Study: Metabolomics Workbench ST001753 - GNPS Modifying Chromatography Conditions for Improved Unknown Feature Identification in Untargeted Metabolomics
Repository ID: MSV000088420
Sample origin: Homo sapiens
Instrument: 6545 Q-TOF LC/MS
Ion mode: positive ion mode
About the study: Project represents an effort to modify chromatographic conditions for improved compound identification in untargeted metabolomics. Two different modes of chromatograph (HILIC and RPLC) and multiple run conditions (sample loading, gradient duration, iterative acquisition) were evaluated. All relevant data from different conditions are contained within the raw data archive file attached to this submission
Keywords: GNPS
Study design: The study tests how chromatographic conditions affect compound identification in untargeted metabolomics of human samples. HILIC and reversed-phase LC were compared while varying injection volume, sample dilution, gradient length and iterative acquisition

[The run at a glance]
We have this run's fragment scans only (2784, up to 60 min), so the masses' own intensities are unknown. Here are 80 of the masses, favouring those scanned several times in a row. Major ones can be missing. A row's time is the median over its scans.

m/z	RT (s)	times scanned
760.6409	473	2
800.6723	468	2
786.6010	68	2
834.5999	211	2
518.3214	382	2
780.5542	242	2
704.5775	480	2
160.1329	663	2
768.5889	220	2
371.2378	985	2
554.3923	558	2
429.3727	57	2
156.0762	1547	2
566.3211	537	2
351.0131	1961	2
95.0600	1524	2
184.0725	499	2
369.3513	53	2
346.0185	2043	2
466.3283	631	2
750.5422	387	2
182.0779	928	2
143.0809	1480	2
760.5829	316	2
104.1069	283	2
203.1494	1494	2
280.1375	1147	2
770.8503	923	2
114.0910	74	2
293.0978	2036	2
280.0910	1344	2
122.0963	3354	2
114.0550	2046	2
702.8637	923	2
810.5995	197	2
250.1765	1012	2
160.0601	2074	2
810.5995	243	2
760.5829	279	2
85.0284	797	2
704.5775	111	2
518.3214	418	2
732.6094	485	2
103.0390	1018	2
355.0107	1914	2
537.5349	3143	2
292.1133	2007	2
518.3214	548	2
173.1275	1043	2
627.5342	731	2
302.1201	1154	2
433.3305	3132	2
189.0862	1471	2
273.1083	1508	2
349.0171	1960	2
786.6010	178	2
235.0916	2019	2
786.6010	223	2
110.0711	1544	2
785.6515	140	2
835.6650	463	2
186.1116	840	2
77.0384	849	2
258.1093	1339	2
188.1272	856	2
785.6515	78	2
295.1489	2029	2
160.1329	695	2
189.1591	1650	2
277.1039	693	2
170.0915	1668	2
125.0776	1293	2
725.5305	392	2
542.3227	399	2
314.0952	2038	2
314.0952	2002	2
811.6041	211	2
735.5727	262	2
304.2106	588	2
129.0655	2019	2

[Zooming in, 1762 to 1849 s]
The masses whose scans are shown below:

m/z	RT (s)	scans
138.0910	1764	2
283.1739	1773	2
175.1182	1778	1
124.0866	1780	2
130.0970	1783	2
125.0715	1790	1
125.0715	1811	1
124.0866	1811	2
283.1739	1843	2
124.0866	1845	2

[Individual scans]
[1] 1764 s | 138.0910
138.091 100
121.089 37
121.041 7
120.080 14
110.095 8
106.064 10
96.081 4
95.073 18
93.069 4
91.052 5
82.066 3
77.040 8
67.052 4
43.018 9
C8H12NO+; most likely C8H11NO as [M+H]+. No structure assigned.
Possible structures (probability): 2,4,6-Trimethylpyridine 1-oxide, Cc1cc(C)[n+]([O-])c(C)c1 as [M+H]+ (0.25) | 1-hydroxy-2,4,5-trimethylpyridin-1-ium, Cc1cc(C)[n+](O)cc1C as [M]+ (0.13) | 1-hydroxy-2,3,6-trimethylpyridin-1-ium, Cc1ccc(C)[n+](O)c1C as [M]+ (0.09) | 1-hydroxy-2,3,4-trimethylpyridin-1-ium, Cc1cc[n+](O)c(C)c1C as [M]+ (0.07) | 2,3,5-trimethyl-1-oxidopyridin-1-ium, Cc1cc(C)c(C)[n+]([O-])c1 as [M+H]+ (0.04) | other (0.42)
Fragment ions: 43.018 C2H3O+ (C6H9N lost) | 82.066 C5H8N+ (C3H4O lost) | 93.069 C7H9+ (CH3NO lost) | 96.081 C6H10N+ (C2H2O lost) | 106.064 C7H8N+ (CH4O lost) | 120.080 C8H10N+ (H2O lost) | 121.089 C8H11N+• | 138.091 C8H12NO+ precursor

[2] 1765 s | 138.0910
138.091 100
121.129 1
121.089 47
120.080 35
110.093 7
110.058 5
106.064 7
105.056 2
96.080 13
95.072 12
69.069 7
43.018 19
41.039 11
C8H12NO+; most likely C8H11NO as [M+H]+. No structure assigned.
Possible structures (probability): 2,4,6-Trimethylpyridine 1-oxide, Cc1cc(C)[n+]([O-])c(C)c1 as [M+H]+ (0.25) | 1-hydroxy-2,4,5-trimethylpyridin-1-ium, Cc1cc(C)[n+](O)cc1C as [M]+ (0.13) | 1-hydroxy-2,3,6-trimethylpyridin-1-ium, Cc1ccc(C)[n+](O)c1C as [M]+ (0.09) | 1-hydroxy-2,3,4-trimethylpyridin-1-ium, Cc1cc[n+](O)c(C)c1C as [M]+ (0.07) | 2,3,5-trimethyl-1-oxidopyridin-1-ium, Cc1cc(C)c(C)[n+]([O-])c1 as [M+H]+ (0.04) | other (0.42)
Fragment ions: 41.039 C3H5+ (C5H7NO lost) | 43.018 C2H3O+ (C6H9N lost) | 69.069 C5H9+ (C3H3NO lost) | 96.080 C6H10N+ (C2H2O lost) | 120.080 C8H10N+ (H2O lost) | 121.089 C8H11N+• | 138.091 C8H12NO+ precursor

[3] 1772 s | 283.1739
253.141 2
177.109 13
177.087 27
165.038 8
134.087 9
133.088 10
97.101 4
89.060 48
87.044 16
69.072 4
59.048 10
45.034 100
Hexaethylene glycol, OCCOCCOCCOCCOCCOCCO; C12H26O7, [M+H]+. No standard was run. Likely class: Organooxygen compounds.
Possible structures for C12H26O7 [M+H]+ (probability): Hexaethylene glycol, OCCOCCOCCOCCOCCOCCO (0.93) | other (0.07)
Fragment ions: 45.034 C2H5O+ | 59.048 C3H7O+ | 87.044 C4H7O2+ | 89.060 C4H9O2+ (piece *CCOCCO) | 97.101 C7H13+

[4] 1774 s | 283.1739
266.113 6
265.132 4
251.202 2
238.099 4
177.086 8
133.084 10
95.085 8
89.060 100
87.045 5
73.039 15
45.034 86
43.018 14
Hexaethylene glycol, OCCOCCOCCOCCOCCOCCO; C12H26O7, [M+H]+. No standard was run. Likely class: Organooxygen compounds.
Possible structures for C12H26O7 [M+H]+ (probability): Hexaethylene glycol, OCCOCCOCCOCCOCCOCCO (0.94) | other (0.06)
Fragment ions: 43.018 C2H3O+ | 45.034 C2H5O+ | 87.045 C4H7O2+ | 89.060 C4H9O2+ (piece *CCOCCO) | 95.085 C7H11+

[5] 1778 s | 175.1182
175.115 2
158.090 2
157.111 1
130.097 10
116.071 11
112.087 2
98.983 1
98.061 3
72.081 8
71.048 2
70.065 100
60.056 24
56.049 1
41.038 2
Level 2: Arginine | C6H14N4O2 | [M+H]+ | N=C(N)NCCCC(N)C(=O)O No standard was run, so an isomer is possible. Belongs to Carboxylic acids and derivatives.
Fragment ions: 70.065 C4H8N+ | 71.048 C4H7O+ | 72.081 C4H10N+ | 112.087 C5H10N3+ (CH5NO2 lost) | 116.071 C5H10NO2+ (piece *CCCC(N)C(=O)O) | 130.097 C5H12N3O+ (CH3NO lost)

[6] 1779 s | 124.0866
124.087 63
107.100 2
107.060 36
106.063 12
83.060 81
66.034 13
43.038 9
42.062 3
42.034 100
Ion formula C6H10N3+; adduct and structure open.
Fragment ions: 42.034 C2H4N+ (C4H6N2 lost) | 66.034 C4H4N+ (C2H6N2 lost) | 83.060 C4H7N2+ (C2H3N lost) | 107.060 C6H7N2+ (NH3 lost) | 124.087 C6H10N3+ precursor

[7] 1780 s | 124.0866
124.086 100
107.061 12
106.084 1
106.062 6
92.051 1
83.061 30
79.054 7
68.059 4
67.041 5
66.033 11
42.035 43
Ion formula C6H10N3+; adduct and structure open.
Fragment ions: 42.035 C2H4N+ (C4H6N2 lost) | 66.033 C4H4N+ (C2H6N2 lost) | 83.061 C4H7N2+ (C2H3N lost) | 107.061 C6H7N2+ (NH3 lost) | 124.086 C6H10N3+ precursor

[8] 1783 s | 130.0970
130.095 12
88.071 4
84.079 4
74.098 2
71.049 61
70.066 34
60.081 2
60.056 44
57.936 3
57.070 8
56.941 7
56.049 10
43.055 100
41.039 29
C5H12N3O+; most likely C5H11N3O as [M+H]+. No structure assigned.
Possible structures (probability): 4-guanidinobutanal, N=C(N)NCCCC=O as [M+H]+ (0.34) | 1-(diaminomethylidene)pyrrolidin-1-ium-2-ol, NC(N)=[N+]1CCCC1O as [M+H]+ (0.11) | other (0.55)
Fragment ions: 41.039 C3H5+ (C2H7N3O lost) | 43.055 C3H7+ (C2H5N3O lost) | 56.049 C3H6N+ (C2H6N2O lost) | 57.070 C4H9+ (CH3N3O lost) | 71.049 C4H7O+ (CH5N3 lost)

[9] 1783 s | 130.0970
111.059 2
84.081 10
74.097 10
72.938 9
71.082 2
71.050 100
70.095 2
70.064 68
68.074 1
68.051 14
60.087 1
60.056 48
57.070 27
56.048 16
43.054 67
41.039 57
C5H12N3O+; most likely C5H11N3O as [M+H]+. No structure assigned.
Possible structures (probability): 4-guanidinobutanal, N=C(N)NCCCC=O as [M+H]+ (0.34) | 1-(diaminomethylidene)pyrrolidin-1-ium-2-ol, NC(N)=[N+]1CCCC1O as [M+H]+ (0.11) | other (0.55)
Fragment ions: 41.039 C3H5+ (C2H7N3O lost) | 43.054 C3H7+ (C2H5N3O lost) | 57.070 C4H9+ (CH3N3O lost) | 70.064 C4H8N+ (CH4N2O lost) | 74.097 C4H12N+ (CN2O lost)

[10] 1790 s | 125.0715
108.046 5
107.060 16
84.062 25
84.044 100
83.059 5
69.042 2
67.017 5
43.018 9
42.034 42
Ion formula C6H9N2O+; adduct and structure open.
Fragment ions: 42.034 C2H4N+ (C4H5NO lost) | 43.018 C2H3O+ (C4H6N2 lost) | 67.017 C4H3O+ (C2H6N2 lost) | 84.044 C4H6NO+ (C2H3N lost) | 107.060 C6H7N2+ (H2O lost)

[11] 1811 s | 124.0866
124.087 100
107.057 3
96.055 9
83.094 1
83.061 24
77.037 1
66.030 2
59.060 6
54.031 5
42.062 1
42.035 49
Ion formula C6H10N3+; adduct and structure open.
Fragment ions: 42.035 C2H4N+ (C4H6N2 lost) | 59.060 C2H7N2+ (C4H3N lost) | 83.061 C4H7N2+ (C2H3N lost) | 96.055 C4H6N3+ (C2H4 lost) | 124.087 C6H10N3+ precursor

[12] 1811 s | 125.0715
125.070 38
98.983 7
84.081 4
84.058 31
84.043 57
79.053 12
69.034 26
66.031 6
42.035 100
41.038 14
Ion formula C6H9N2O+; adduct and structure open.
Fragment ions: 41.038 C3H5+ (C3H4N2O lost) | 42.035 C2H4N+ (C4H5NO lost) | 69.034 C4H5O+ (C2H4N2 lost) | 84.043 C4H6NO+ (C2H3N lost) | 125.070 C6H9N2O+ precursor

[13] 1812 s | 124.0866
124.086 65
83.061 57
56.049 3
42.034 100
Ion formula C6H10N3+; adduct and structure open.
Fragment ions: 42.034 C2H4N+ (C4H6N2 lost) | 83.061 C4H7N2+ (C2H3N lost) | 124.086 C6H10N3+ precursor

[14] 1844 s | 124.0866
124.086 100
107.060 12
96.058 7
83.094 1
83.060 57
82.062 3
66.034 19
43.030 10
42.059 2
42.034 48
Ion formula C6H10N3+; adduct and structure open.
Fragment ions: 42.034 C2H4N+ (C4H6N2 lost) | 66.034 C4H4N+ (C2H6N2 lost) | 83.060 C4H7N2+ (C2H3N lost) | 107.060 C6H7N2+ (NH3 lost) | 124.086 C6H10N3+ precursor

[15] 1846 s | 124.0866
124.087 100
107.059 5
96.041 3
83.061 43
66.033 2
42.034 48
Ion formula C6H10N3+; adduct and structure open.
Fragment ions: 42.034 C2H4N+ (C4H6N2 lost) | 66.033 C4H4N+ (C2H6N2 lost) | 83.061 C4H7N2+ (C2H3N lost) | 107.059 C6H7N2+ (NH3 lost) | 124.087 C6H10N3+ precursor

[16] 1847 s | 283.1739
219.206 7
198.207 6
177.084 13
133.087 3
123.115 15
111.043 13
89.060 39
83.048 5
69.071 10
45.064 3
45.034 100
Hexaethylene glycol, OCCOCCOCCOCCOCCOCCO; C12H26O7, [M+H]+. No standard was run. Likely class: Organooxygen compounds.
Possible structures for C12H26O7 [M+H]+ (probability): Hexaethylene glycol, OCCOCCOCCOCCOCCOCCO (0.93) | other (0.07)
Fragment ions: 45.034 C2H5O+ | 89.060 C4H9O2+ (piece *CCOCCO) | 111.043 C6H7O2+

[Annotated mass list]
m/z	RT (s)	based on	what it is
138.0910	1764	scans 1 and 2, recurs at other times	probably C8H11NO [M+H]+ (perhaps background, or a peak's tail)
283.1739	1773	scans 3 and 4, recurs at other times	Hexaethylene glycol, C12H26O7 [M+H]+, usually a lab contaminant (perhaps background, or a peak's tail)
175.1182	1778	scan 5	putatively Arginine, C6H14N4O2 [M+H]+
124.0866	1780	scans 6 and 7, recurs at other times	C6H10N3+ (perhaps background, or a peak's tail)
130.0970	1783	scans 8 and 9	probably C5H11N3O [M+H]+
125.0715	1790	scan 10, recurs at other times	C6H9N2O+ (perhaps background, or a peak's tail)
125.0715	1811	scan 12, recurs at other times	C6H9N2O+ (perhaps background, or a peak's tail)
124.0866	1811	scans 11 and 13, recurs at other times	C6H10N3+ (perhaps background, or a peak's tail)
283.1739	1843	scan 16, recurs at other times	Hexaethylene glycol, C12H26O7 [M+H]+, usually a lab contaminant (perhaps background, or a peak's tail)
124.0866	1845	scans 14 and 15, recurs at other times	C6H10N3+ (perhaps background, or a peak's tail)